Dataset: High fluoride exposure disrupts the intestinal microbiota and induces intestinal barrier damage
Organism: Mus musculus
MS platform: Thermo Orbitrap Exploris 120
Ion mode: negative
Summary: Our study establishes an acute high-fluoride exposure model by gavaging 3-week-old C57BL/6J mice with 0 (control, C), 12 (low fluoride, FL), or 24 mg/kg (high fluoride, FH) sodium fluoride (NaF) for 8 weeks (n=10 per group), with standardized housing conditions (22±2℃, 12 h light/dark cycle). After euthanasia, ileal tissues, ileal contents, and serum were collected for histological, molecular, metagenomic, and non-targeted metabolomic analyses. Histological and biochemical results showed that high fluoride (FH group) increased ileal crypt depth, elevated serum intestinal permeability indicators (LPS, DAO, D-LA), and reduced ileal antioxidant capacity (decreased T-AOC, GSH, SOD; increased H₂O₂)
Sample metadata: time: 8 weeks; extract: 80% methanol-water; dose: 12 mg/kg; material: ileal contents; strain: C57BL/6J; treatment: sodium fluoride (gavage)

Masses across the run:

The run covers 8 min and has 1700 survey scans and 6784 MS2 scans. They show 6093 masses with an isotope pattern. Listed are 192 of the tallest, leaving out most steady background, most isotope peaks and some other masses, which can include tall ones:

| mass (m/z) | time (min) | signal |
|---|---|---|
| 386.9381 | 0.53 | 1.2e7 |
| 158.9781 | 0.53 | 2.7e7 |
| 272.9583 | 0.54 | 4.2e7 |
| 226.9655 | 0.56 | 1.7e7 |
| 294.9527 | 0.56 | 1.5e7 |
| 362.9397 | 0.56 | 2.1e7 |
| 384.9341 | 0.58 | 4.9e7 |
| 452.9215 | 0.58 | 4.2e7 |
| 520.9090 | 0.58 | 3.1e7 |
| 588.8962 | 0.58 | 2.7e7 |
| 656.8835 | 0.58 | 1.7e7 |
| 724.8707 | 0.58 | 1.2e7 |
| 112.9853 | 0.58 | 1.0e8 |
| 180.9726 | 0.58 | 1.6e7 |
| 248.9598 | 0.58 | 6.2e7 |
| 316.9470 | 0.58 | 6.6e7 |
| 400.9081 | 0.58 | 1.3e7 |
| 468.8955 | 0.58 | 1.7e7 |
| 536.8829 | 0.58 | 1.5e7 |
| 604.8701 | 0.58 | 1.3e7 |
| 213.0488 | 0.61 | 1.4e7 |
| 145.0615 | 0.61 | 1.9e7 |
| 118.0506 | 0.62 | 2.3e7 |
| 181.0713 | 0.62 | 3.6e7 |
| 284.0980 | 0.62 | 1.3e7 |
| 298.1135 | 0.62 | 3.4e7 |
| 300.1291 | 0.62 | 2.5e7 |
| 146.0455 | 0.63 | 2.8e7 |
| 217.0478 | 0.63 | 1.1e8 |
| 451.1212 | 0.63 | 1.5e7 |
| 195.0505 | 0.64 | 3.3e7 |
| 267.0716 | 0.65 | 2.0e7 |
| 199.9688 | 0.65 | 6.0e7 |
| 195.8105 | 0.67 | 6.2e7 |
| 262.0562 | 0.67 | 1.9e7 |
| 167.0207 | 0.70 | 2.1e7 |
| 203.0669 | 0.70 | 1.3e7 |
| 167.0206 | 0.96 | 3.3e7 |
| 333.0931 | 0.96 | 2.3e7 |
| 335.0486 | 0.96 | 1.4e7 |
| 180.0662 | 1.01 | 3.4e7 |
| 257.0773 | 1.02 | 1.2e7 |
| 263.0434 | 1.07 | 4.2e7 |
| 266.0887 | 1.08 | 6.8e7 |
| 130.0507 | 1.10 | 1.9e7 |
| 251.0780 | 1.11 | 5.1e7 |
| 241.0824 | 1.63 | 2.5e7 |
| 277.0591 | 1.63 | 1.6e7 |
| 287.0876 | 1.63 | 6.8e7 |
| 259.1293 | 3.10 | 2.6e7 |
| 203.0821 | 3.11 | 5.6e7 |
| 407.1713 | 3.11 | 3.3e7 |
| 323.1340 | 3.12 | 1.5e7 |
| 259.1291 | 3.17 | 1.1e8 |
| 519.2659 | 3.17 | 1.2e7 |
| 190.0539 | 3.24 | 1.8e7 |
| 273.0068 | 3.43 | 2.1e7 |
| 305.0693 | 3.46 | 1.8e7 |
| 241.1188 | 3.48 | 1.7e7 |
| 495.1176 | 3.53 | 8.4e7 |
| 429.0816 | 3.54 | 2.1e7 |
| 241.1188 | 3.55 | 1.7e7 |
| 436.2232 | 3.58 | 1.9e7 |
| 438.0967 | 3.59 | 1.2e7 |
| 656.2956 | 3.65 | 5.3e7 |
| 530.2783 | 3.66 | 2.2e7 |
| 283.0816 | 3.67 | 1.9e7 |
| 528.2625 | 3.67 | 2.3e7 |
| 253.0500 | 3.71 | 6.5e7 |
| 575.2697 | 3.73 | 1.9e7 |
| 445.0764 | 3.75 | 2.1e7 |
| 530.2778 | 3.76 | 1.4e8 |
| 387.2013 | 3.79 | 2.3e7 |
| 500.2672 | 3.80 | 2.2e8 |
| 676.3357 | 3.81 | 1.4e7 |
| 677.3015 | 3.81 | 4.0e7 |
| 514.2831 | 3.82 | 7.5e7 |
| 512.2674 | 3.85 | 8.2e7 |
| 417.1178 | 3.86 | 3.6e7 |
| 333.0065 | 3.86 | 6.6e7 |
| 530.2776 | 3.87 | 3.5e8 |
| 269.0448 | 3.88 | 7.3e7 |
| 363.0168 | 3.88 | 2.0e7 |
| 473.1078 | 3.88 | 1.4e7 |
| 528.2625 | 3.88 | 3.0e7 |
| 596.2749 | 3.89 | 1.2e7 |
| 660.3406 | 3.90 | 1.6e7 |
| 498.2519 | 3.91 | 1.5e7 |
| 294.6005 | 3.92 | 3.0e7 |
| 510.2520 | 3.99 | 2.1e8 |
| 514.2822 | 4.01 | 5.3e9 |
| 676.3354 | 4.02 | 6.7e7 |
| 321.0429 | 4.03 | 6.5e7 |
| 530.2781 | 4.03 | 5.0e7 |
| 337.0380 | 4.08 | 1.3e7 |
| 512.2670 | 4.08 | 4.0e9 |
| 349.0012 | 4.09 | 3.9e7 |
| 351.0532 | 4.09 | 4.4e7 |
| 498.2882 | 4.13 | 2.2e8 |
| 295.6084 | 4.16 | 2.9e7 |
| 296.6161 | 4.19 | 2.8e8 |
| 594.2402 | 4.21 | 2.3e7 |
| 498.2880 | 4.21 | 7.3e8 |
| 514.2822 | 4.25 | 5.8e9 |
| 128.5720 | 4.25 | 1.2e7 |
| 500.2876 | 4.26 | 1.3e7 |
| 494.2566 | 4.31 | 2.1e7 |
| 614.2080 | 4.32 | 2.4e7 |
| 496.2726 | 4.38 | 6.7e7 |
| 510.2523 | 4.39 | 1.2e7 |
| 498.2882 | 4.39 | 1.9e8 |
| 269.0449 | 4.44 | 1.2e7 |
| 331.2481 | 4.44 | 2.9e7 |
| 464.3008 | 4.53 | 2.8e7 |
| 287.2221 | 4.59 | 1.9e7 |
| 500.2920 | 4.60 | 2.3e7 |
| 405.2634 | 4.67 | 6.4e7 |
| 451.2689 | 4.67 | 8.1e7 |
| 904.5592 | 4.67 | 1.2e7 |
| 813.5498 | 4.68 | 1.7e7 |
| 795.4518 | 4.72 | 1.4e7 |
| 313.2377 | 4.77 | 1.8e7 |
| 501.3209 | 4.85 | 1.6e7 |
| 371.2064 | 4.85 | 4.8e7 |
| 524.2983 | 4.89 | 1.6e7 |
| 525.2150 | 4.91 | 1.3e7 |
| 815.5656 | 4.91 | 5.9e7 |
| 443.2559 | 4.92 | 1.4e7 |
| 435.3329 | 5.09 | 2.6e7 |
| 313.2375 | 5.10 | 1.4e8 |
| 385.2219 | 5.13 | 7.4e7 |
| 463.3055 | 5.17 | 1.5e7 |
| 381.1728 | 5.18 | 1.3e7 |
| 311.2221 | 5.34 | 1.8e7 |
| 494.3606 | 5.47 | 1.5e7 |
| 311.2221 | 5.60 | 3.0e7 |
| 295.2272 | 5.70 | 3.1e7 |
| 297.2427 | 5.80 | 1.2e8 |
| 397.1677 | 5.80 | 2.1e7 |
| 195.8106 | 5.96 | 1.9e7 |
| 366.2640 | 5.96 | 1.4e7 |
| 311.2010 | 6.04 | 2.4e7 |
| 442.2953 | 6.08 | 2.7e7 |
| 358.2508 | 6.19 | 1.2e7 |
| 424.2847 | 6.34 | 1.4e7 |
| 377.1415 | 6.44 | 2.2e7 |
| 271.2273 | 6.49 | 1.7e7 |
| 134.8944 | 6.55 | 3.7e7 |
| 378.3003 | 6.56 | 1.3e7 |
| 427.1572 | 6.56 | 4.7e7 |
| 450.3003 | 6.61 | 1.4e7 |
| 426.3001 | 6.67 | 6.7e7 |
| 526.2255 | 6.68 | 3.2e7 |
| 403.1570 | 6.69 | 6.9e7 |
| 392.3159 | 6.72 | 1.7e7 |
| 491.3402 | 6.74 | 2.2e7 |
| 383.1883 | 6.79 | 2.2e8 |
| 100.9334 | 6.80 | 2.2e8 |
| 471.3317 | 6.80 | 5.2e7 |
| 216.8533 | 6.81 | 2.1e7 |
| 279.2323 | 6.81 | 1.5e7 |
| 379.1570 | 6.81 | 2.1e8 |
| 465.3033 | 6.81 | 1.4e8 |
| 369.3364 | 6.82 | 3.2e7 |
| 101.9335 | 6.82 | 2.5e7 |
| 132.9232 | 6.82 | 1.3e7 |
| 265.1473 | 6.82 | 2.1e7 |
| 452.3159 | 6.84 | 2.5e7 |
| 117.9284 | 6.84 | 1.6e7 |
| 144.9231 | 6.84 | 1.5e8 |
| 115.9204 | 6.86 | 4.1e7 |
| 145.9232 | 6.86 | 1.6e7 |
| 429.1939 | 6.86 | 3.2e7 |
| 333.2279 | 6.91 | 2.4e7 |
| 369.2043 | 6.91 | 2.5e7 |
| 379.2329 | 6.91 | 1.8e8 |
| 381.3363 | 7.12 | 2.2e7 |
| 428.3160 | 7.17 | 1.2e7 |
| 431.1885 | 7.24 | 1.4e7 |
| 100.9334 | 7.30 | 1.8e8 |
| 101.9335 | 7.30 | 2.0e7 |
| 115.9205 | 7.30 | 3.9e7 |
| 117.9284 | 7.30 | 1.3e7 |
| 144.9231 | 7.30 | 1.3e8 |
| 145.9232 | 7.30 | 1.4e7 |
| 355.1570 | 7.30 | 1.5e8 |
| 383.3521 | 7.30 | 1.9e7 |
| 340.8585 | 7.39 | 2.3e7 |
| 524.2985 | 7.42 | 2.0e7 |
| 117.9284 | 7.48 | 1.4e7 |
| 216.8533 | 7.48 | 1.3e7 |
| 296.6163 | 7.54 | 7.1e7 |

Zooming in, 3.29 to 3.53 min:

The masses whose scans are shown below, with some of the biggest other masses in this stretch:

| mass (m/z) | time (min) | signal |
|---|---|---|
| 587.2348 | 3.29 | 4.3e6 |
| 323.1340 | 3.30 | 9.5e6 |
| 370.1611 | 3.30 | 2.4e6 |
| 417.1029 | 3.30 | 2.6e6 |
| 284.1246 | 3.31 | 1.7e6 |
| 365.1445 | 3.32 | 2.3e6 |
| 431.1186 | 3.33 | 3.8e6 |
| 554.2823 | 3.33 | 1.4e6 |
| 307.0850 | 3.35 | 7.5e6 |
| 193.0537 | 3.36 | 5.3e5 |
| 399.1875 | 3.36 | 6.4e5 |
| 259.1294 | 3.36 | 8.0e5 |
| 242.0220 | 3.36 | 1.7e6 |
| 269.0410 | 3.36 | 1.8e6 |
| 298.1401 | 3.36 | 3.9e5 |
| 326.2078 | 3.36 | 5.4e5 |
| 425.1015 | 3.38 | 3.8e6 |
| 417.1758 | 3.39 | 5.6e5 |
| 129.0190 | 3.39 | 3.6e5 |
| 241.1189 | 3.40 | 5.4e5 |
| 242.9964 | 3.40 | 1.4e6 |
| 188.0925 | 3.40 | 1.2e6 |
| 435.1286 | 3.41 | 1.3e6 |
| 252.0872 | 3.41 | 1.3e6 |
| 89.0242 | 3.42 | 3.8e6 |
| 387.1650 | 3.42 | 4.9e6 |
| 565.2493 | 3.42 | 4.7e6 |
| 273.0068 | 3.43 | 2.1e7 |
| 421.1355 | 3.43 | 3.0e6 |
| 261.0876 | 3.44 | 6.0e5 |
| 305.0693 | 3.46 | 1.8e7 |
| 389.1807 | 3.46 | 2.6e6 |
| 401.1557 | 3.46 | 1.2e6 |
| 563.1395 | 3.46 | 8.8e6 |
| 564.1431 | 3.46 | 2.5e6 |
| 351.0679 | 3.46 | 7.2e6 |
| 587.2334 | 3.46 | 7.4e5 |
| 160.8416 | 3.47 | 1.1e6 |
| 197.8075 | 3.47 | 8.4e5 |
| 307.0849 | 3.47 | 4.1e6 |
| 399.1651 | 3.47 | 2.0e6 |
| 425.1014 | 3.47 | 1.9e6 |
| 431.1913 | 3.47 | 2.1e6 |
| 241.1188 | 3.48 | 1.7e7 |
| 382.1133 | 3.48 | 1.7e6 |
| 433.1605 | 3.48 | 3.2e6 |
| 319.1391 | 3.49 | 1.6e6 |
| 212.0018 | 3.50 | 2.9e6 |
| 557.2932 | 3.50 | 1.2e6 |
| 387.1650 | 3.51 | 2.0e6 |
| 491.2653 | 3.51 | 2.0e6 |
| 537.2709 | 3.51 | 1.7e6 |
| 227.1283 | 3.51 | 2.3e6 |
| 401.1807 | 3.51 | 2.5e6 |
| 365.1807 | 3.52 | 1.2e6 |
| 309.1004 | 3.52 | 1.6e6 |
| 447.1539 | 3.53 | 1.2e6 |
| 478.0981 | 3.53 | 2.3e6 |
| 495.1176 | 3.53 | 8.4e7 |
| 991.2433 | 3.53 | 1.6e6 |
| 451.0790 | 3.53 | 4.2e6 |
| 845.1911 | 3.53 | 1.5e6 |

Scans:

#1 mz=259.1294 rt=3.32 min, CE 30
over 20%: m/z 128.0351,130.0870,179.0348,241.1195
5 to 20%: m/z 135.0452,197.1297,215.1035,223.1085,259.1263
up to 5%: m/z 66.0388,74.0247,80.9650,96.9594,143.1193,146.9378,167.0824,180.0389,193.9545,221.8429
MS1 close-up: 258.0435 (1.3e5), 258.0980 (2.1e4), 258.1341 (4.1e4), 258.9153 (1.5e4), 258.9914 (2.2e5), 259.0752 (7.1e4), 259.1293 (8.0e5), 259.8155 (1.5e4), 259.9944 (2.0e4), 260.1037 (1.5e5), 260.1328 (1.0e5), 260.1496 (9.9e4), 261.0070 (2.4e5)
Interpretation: Composition C11H19N2O5-; not identified further. Confidence 1.00. Likely class: Carboxylic acids and derivatives.
Fragment ions:
  74.0247: C2H4NO2-
  128.0351: C5H6NO3-
  130.0870: C6H12NO2-
  135.0452: C8H7O2-
  143.1193: C7H15N2O-
  197.1297: C10H17N2O2-
  215.1035: C9H15N2O4-
  223.1085: C11H15N2O3-
  241.1195: C11H17N2O4-
  259.1263: C11H19N2O5- precursor

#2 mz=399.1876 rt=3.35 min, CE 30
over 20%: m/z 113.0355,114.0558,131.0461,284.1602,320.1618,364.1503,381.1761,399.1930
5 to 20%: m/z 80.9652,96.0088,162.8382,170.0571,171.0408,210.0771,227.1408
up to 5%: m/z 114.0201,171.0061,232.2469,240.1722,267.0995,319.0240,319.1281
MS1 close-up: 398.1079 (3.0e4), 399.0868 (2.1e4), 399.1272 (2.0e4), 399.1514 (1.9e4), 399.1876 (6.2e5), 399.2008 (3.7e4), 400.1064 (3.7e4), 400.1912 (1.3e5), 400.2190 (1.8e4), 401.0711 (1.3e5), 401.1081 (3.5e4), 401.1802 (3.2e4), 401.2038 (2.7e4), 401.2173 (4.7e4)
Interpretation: Ion C17H27N4O7-, likely [M-H]- of C17H28N4O7; structure open. Confidence 1.00. Likely class: Polypeptides.
Fragment ions:
  96.0088: C4H2NO2-
  113.0355: C4H5N2O2-
  114.0558: C5H8NO2-
  131.0461: C4H7N2O3-
  170.0571: C6H8N3O3-
  171.0408: C6H7N2O4-
  210.0771: C10H12NO4-
  284.1602: C13H22N3O4-
  320.1618: C16H22N3O4-
  364.1503: C17H22N3O6-
  381.1761: C17H25N4O6-
Possible structures for C17H28N4O7 [M-H]- (probability):
  CCC(C)C(NC(=O)CNC(=O)C(N)CC(=O)O)C(=O)N1CCCC1C(=O)O (in silico): 0.09
  CC(C)CC(NC(=O)CNC(=O)C(N)CC(=O)O)C(=O)N1CCCC1C(=O)O (in silico): 0.07
  something else: 0.84

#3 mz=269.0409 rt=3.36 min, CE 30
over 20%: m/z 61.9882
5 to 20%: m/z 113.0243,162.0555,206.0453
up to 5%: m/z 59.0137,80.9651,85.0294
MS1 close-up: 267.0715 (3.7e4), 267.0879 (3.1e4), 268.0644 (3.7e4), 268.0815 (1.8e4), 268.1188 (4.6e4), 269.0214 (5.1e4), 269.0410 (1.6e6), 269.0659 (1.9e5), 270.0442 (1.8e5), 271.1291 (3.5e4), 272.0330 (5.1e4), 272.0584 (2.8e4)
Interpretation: Composition C10H9N2O7-; not identified further. Confidence 0.98.
Fragment ions:
  113.0243: C5H5O3-
  162.0555: C9H8NO2-

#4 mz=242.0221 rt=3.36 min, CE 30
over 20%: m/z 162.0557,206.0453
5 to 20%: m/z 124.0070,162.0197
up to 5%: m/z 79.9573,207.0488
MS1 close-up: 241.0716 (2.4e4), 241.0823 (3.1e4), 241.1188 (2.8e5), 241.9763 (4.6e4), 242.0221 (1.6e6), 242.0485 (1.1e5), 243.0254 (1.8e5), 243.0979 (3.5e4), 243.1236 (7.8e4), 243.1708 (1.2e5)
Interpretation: Composition C10H9ClNO4-; not identified further. Confidence 0.99.
Fragment ions:
  162.0557: C9H8NO2-
  206.0453: C10H8NO4-

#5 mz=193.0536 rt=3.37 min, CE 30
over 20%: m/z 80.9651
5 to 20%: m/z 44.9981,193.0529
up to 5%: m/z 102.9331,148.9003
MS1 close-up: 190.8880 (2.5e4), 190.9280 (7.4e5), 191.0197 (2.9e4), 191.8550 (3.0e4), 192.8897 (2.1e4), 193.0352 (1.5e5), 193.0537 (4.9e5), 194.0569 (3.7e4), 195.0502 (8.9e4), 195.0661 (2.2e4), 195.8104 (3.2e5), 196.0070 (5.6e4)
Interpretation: Ion C7H13O4S-, likely [M-H]- of C7H14O4S; structure open. Confidence 0.99.
Fragment ions:
  44.9981: CHO2-
  80.9651: HO3S-
  193.0529: C7H13O4S- precursor
Possible structures for C7H14O4S [M-H]- (probability):
  3-oxoheptane-1-sulfonic acid, CCCCC(=O)CCS(=O)(=O)O: 0.39
  CC(C)CC(=O)CCS(=O)(=O)O (in silico): 0.04
  1-oxoheptane-1-sulfonic acid, CCCCCCC(=O)S(=O)(=O)O: 0.03
  something else: 0.54

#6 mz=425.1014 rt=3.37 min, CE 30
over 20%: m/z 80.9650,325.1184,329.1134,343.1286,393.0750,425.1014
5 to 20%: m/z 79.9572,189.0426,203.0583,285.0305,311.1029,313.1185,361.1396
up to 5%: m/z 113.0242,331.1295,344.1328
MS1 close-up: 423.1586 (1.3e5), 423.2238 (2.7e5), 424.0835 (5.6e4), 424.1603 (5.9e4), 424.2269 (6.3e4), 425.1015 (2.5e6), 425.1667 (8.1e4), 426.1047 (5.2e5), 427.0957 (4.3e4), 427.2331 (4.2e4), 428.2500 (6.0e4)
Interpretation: Ion C18H21N2O8S-, likely [M-H]- of C18H22N2O8S; structure open. Confidence 0.95.
Fragment ions:
  80.9650: HO3S-
  203.0583: C11H9NO3-•
  311.1029: C17H15N2O4-
  313.1185: C17H17N2O4-
  325.1184: C18H17N2O4-
  329.1134: C17H17N2O5-
  343.1286: C18H19N2O5-
  361.1396: C18H21N2O6-
  393.0750: C17H17N2O7S-
  425.1014: C18H21N2O8S- precursor

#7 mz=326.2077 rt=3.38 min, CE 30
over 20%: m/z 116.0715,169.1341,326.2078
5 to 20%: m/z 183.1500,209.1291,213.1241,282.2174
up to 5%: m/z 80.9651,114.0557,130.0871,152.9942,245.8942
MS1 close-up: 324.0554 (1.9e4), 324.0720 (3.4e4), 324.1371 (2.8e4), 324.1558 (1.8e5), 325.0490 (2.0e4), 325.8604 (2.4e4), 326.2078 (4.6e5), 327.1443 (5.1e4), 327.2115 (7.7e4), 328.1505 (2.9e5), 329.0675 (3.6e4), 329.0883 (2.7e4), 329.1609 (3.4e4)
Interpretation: Ion C16H28N3O4-, likely [M-H]- of C16H29N3O4; structure open. Confidence 0.96.
Fragment ions:
  114.0557: C5H8NO2-
  116.0715: C5H10NO2-
  130.0871: C6H12NO2-
  169.1341: C9H17N2O-
  183.1500: C10H19N2O-
  209.1291: C11H17N2O2-
  213.1241: C10H17N2O3-
  282.2174: C15H28N3O2-
  326.2078: C16H28N3O4- precursor
Possible structures for C16H29N3O4 [M-H]- (probability):
  Ile-Pro-Val, CCC(C)C(N)C(=O)N1CCCC1C(=O)NC(C(=O)O)C(C)C: 0.18
  Leu-Pro-Val, CC(C)CC(N)C(=O)N1CCCC1C(=O)NC(C(=O)O)C(C)C: 0.04
  something else: 0.78

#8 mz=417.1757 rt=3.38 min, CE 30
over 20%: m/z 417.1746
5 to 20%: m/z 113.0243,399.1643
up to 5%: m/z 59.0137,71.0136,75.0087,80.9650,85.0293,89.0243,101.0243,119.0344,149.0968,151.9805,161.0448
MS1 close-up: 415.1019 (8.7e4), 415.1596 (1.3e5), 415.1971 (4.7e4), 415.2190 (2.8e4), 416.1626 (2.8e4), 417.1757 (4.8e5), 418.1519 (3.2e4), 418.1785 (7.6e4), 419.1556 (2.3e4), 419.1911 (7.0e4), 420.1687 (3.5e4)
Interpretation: Ion C19H29O10-, likely [M-H]- of C19H30O10; structure open. Confidence 0.92.
Fragment ions:
  59.0137: C2H3O2-
  71.0136: C3H3O2-
  75.0087: C2H3O3-
  85.0293: C4H5O2-
  89.0243: C3H5O3-
  101.0243: C4H5O3-
  113.0243: C5H5O3-
  119.0344: C4H7O4-
  149.0968: C10H13O-
  161.0448: C6H9O5-
  399.1643: C19H27O9-
  417.1746: C19H29O10- precursor

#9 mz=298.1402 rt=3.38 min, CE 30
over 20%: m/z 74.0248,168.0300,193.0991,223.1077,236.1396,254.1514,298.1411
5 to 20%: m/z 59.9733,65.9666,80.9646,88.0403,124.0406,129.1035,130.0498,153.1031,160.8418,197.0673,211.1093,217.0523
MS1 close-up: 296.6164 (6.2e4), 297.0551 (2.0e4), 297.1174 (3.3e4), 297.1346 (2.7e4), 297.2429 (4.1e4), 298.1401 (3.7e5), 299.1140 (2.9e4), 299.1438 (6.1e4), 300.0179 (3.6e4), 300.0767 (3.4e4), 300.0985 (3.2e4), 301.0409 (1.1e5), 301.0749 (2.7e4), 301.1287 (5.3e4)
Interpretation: Ion C13H20N3O5-, likely [M-H]- of C13H21N3O5; structure open. Confidence 0.82.
Fragment ions:
  74.0248: C2H4NO2-
  88.0403: C3H6NO2-
  124.0406: C6H6NO2-
  129.1035: C6H13N2O-
  130.0498: C5H8NO3-
  153.1031: C8H13N2O-
  168.0300: C7H6NO4-
  211.1093: C10H15N2O3-
  223.1077: C11H15N2O3-
  236.1396: C12H18N3O2-
  254.1514: C12H20N3O3-
  298.1411: C13H20N3O5- precursor

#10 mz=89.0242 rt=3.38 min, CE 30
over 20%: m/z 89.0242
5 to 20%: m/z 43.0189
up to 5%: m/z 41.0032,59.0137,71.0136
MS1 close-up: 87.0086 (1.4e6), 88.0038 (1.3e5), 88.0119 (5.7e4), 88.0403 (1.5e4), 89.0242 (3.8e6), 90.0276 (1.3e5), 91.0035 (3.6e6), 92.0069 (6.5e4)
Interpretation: Composition C3H5O3-; not identified further. Possibly formed in the source. Confidence 1.00.
Fragment ions:
  41.0032: C2HO-
  43.0189: C2H3O-
  59.0137: C2H3O2-
  71.0136: C3H3O2-
  89.0242: C3H5O3- precursor

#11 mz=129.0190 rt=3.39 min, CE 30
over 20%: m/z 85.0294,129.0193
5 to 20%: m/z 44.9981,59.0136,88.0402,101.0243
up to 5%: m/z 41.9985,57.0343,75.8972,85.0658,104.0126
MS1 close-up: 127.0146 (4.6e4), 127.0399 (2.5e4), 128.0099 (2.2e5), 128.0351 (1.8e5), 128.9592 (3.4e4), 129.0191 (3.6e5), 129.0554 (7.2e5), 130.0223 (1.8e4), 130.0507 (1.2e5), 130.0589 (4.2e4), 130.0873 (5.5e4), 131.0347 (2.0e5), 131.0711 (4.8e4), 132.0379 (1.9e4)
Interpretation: Ion C5H5O4-, likely [M-H]- of C5H6O4; structure open. Confidence 0.97.
Fragment ions:
  44.9981: CHO2-
  59.0136: C2H3O2-
  85.0294: C4H5O2-
  101.0243: C4H5O3-
  129.0193: C5H5O4- precursor
Possible structures for C5H6O4 [M-H]- (probability):
  Citraconic acid, CC(=CC(=O)O)C(=O)O: 0.33
  2-methyl-3,4-dioxobutanoic acid, CC(C(=O)O)C(=O)C=O: 0.07
  O=C1CCC(C(=O)O)O1: 0.04
  2,5-dioxopentanoic acid, O=CCCC(=O)C(=O)O: 0.04
  something else: 0.52

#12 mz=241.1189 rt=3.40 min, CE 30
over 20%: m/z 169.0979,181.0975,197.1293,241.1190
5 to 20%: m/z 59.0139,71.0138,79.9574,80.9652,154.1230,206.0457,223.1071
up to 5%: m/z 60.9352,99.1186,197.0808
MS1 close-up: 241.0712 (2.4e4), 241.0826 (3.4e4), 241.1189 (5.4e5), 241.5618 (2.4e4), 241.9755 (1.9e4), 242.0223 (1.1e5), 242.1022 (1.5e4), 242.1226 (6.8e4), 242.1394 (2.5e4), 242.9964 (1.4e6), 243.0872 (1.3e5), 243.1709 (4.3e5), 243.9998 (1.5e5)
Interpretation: Composition C11H17N2O4-; not identified further. Confidence 1.00.
Fragment ions:
  59.0139: C2H3O2-
  71.0138: C3H3O2-
  99.1186: C7H15-
  154.1230: C9H16NO-
  169.0979: C8H13N2O2-
  181.0975: C9H13N2O2-
  197.0808: C10H13O4-
  197.1293: C10H17N2O2-
  241.1190: C11H17N2O4- precursor

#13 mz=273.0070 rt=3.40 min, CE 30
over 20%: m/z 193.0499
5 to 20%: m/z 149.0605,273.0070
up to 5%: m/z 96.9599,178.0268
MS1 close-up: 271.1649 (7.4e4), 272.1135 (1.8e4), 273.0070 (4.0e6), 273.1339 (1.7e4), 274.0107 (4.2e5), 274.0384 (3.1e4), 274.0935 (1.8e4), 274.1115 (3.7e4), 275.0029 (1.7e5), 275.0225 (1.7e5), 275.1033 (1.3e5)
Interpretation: Ion C10H9O7S-, likely [M-H]- of C10H10O7S; structure open. Confidence 1.00. Likely class: Cinnamic acids and derivatives.
Fragment ions:
  149.0605: C9H9O2-
  193.0499: C10H9O4-
  273.0070: C10H9O7S- precursor
Possible structures for C10H10O7S [M-H]- (probability):
  ferulic acid 4-sulfate, COc1cc(C=CC(=O)O)ccc1OS(=O)(=O)O: 0.48
  Isoferulic acid 3-sulfate, COc1ccc(C=CC(=O)O)cc1OS(=O)(=O)O: 0.09
  something else: 0.43

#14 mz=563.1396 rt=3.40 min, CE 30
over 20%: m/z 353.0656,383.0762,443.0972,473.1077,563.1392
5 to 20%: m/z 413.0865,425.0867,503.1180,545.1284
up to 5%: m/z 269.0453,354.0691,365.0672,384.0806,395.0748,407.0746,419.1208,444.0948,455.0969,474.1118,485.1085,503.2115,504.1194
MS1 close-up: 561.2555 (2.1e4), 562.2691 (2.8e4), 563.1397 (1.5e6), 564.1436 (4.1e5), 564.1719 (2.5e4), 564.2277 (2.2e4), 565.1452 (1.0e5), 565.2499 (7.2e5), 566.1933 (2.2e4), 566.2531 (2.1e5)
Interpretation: Neutral formula C26H28O14 ([M-H]-); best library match Isoschaftoside, SMILES O=c1cc(-c2ccc(O)cc2)oc2c(C3OC(CO)C(O)C(O)C3O)c(O)c(C3OCC(O)C(O)C3O)c(O)c12. Compound class: Phenylpropanoids and polyketides > Flavonoids.
Fragment ions:
  353.0656: C19H13O7-
  383.0762: C20H15O8-
  413.0865: C21H17O9-
  425.0867: C22H17O9-
  443.0972: C22H19O10-
  455.0969: C23H19O10-
  473.1077: C23H21O11-
  485.1085: C24H21O11-
  503.1180: C24H23O12-
  545.1284: C26H25O13-
  563.1392: C26H27O14- precursor

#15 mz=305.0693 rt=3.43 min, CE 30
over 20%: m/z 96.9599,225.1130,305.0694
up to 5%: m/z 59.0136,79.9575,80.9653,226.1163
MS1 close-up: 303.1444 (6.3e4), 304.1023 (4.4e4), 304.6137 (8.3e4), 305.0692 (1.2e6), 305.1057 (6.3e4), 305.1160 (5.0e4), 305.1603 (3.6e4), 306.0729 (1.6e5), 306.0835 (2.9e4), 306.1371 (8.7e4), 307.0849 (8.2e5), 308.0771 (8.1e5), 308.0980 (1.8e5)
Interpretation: Ion C12H17O7S-, likely [M-H]- of C12H18O7S; structure open. Confidence 0.99.
Fragment ions:
  59.0136: C2H3O2-
  80.9653: HO3S-
  96.9599: HO4S-
  225.1130: C12H17O4-
  305.0694: C12H17O7S- precursor

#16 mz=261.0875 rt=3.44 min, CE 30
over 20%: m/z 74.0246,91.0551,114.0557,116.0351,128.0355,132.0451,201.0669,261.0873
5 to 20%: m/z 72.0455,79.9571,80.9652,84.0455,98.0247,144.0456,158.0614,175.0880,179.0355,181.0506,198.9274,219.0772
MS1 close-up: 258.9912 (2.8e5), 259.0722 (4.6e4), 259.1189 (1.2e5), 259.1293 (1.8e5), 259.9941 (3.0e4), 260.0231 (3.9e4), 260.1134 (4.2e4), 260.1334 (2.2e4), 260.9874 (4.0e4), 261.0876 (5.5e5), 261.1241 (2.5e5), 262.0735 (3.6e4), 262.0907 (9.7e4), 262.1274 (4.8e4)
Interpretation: Composition C13H13N2O4-; not identified further. Confidence 1.00.
Fragment ions:
  72.0455: C3H6NO-
  74.0246: C2H4NO2-
  84.0455: C4H6NO-
  91.0551: C7H7-
  98.0247: C4H4NO2-
  114.0557: C5H8NO2-
  116.0351: C4H6NO3-
  128.0355: C5H6NO3-
  132.0451: C8H6NO-
  144.0456: C9H6NO-
  158.0614: C10H8NO-
  175.0880: C10H11N2O-
  179.0355: C9H7O4-
  181.0506: C9H9O4-
  201.0669: C11H9N2O2-
  219.0772: C11H11N2O3-
  261.0873: C13H13N2O4- precursor

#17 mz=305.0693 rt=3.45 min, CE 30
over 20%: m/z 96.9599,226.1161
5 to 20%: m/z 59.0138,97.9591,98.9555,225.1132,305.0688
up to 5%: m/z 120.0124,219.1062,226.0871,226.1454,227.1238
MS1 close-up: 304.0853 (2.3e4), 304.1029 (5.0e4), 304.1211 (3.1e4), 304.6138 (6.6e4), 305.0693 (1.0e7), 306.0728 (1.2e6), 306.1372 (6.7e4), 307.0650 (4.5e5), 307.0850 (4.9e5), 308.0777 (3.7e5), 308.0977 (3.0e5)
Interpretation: Ion C12H17O7S-, likely [M-H]- of C12H18O7S; structure open. Confidence 0.99.
Fragment ions:
  59.0138: C2H3O2-
  96.9599: HO4S-
  225.1132: C12H17O4-
  305.0688: C12H17O7S- precursor

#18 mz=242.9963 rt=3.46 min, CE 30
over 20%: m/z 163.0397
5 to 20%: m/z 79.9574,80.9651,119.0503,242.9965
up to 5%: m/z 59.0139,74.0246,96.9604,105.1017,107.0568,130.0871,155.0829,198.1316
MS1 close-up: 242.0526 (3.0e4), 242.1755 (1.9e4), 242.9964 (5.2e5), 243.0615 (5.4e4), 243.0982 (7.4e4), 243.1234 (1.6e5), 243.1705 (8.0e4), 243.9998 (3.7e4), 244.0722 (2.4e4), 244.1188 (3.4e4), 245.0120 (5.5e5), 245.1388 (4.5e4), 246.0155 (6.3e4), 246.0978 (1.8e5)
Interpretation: Ion C9H7O6S-, likely [M-H]- of C9H8O6S; structure open. Confidence 0.97. Likely class: Cinnamic acids and derivatives.
Fragment ions:
  59.0139: C2H3O2-
  80.9651: HO3S-
  119.0503: C8H7O-
  163.0397: C9H7O3-
  242.9965: C9H7O6S- precursor

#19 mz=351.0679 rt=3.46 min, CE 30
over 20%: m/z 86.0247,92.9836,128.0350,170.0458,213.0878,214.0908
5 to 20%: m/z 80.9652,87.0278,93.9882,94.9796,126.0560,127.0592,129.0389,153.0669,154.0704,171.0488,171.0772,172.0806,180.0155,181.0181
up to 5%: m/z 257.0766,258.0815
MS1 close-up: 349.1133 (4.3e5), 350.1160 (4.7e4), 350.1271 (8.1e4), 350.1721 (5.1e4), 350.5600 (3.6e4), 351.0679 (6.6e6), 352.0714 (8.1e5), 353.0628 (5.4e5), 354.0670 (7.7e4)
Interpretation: Ion C12H19N2O6S2-, likely [M-H]- of C12H20N2O6S2; structure open. Confidence 0.95. Likely class: Carboxylic acids and derivatives.
Fragment ions:
  80.9652: HO3S-
  86.0247: C3H4NO2-
  94.9796: CH3O3S-
  126.0560: C6H8NO2-
  127.0592: C7H11S-
  128.0350: C5H6NO3-
  153.0669: C7H9N2O2-
  170.0458: C7H8NO4-
  171.0488: C8H11O2S-
  171.0772: C7H11N2O3-
  172.0806: C8H14NOS-
  180.0155: C5H10NO2S2-
  181.0181: C5H9O5S-
  213.0878: C9H13N2O4-
  214.0908: C10H16NO2S-

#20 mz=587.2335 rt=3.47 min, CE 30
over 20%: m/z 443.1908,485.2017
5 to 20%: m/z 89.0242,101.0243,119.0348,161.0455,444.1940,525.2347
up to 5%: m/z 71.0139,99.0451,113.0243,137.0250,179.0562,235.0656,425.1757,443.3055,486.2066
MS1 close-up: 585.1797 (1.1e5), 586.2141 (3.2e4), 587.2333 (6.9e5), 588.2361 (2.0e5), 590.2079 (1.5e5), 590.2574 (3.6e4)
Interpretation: Ion C27H39O14-, likely [M-H]- of C27H40O14; structure open. Confidence 0.97. Likely class: Saccharolipids.
Fragment ions:
  71.0139: C3H3O2-
  89.0242: C3H5O3-
  101.0243: C4H5O3-
  119.0348: C4H7O4-
  161.0455: C6H9O5-
  443.1908: C21H31O10-
  485.2017: C23H33O11-

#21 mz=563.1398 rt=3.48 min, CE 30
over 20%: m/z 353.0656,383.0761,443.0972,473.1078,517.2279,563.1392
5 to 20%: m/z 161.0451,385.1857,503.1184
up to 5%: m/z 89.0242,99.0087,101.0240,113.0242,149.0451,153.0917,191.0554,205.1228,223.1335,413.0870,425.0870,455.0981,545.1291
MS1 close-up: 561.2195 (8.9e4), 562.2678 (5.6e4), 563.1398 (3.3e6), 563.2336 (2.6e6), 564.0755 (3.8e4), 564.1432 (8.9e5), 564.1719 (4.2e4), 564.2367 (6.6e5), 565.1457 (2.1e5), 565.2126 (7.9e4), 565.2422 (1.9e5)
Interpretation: Composition C26H27O14-; not identified further. Confidence 1.00.
Fragment ions:
  89.0242: C3H5O3-
  99.0087: C4H3O3-
  101.0240: C4H5O3-
  113.0242: C5H5O3-
  149.0451: C5H9O5-
  153.0917: C9H13O2-
  161.0451: C6H9O5-
  191.0554: C7H11O6-
  205.1228: C13H17O2-
  223.1335: C13H19O3-
  353.0656: C19H13O7-
  383.0761: C20H15O8-
  413.0870: C21H17O9-
  425.0870: C22H17O9-
  443.0972: C22H19O10-
  455.0981: C23H19O10-
  473.1078: C23H21O11-
  503.1184: C24H23O12-
  545.1291: C26H25O13-
  563.1392: C26H27O14- precursor

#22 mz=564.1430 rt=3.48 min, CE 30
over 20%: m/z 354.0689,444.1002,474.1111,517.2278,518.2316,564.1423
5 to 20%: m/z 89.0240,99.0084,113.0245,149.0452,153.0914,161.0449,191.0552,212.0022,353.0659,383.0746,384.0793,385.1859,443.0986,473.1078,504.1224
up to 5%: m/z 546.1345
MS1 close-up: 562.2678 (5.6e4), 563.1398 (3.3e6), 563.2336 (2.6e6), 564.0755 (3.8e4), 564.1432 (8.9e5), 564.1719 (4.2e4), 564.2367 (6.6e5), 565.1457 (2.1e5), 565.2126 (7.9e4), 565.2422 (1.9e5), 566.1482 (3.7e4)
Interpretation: Composition C26H27O14-; not identified further. What was isolated is the M+1 isotope of that ion.

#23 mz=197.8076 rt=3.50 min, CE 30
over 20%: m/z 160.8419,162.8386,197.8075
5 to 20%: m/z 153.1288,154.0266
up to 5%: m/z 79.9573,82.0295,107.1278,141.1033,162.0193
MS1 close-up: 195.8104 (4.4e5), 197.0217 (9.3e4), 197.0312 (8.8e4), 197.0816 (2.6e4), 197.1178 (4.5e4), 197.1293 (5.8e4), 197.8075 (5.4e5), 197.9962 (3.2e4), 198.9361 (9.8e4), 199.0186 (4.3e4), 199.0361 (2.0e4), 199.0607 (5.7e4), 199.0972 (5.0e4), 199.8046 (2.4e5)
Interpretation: Likely inorganic or metal-containing ion. A better scan would help confirm this. Confidence 0.78.

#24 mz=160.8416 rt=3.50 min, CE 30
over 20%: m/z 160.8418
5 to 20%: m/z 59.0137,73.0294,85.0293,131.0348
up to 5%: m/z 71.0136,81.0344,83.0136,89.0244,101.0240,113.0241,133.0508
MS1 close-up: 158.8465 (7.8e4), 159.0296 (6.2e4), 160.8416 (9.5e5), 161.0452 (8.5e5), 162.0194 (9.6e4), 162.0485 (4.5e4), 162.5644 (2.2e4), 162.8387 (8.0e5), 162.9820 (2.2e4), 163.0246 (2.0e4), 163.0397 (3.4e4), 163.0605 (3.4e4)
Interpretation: Formula: undetermined. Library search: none.

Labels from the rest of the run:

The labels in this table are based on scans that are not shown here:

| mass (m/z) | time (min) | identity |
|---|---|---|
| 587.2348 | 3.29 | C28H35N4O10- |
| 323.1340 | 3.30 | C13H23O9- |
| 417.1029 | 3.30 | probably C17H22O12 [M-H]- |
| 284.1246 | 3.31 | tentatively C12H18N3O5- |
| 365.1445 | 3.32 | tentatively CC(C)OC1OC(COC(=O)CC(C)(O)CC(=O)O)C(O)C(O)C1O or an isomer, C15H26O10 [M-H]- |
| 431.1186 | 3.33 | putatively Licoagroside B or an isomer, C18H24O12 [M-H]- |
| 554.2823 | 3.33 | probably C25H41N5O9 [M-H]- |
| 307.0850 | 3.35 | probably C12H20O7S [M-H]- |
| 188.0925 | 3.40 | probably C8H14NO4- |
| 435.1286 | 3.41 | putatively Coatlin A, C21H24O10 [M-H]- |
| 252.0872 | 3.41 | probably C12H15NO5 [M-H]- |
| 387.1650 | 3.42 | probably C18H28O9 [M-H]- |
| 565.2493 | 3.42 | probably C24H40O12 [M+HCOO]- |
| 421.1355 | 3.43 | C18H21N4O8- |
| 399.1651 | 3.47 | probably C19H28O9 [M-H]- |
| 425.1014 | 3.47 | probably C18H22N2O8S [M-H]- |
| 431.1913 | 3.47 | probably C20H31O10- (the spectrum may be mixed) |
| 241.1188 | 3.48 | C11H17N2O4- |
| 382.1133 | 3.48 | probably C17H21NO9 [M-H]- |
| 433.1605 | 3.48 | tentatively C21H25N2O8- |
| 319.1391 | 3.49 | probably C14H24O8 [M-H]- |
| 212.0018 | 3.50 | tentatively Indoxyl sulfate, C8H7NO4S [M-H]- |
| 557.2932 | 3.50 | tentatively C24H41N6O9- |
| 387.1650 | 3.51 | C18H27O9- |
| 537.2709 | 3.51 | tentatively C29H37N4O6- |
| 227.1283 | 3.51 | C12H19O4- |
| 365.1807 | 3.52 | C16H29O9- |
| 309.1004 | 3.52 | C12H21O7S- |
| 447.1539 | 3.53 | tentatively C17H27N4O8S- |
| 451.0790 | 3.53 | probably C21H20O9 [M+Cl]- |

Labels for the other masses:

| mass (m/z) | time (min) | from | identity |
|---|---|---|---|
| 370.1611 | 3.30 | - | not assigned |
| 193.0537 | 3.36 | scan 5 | probably C7H14O4S [M-H]- |
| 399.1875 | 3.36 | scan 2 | probably C17H28N4O7 [M-H]- |
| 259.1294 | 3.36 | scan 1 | C11H19N2O5- |
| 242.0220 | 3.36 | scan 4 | C10H9ClNO4- |
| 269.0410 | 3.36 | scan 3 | C10H9N2O7- |
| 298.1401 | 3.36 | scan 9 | probably C13H21N3O5 [M-H]- |
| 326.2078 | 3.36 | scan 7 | probably C16H29N3O4 [M-H]- |
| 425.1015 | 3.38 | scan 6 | probably C18H22N2O8S [M-H]- |
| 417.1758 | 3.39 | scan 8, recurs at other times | probably C19H30O10 [M-H]- (perhaps background, or a peak's tail) |
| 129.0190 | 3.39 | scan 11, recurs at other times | probably C5H6O4 [M-H]- (perhaps background, or a peak's tail) |
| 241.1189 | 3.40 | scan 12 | C11H17N2O4- |
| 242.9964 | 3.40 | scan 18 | probably C9H8O6S [M-H]- |
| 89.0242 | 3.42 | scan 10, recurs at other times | C3H5O3- (perhaps background, or a peak's tail) |
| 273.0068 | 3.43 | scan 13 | probably C10H10O7S [M-H]- |
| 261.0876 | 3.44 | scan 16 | C13H13N2O4- |
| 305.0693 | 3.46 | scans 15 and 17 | probably C12H18O7S [M-H]- |
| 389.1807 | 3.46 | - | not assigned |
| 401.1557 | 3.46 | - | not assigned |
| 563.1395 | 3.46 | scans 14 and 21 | putatively Isoschaftoside, C26H28O14 [M-H]- |
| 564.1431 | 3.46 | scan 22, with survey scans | probably an isotope peak of 563.1395 |
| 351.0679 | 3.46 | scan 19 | probably C12H20N2O6S2 [M-H]- |
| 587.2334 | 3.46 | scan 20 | probably C27H40O14 [M-H]- |
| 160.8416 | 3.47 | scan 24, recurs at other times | not assigned (perhaps background, or a peak's tail) |
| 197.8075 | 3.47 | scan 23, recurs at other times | probably an inorganic or metal-containing ion (perhaps background, or a peak's tail) |
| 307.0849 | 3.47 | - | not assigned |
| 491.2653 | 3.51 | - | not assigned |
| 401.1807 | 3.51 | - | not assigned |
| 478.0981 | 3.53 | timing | probably [M+NO3]- of the molecule that gives 451.0790 (C21H20O9) |
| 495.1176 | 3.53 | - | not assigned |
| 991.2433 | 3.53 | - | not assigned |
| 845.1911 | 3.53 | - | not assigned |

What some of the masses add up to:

- At 3.53 min, 2 masses probably come from one molecule, C21H20O9: 451.0790 [M+Cl]- and 478.0981 [M+NO3]-.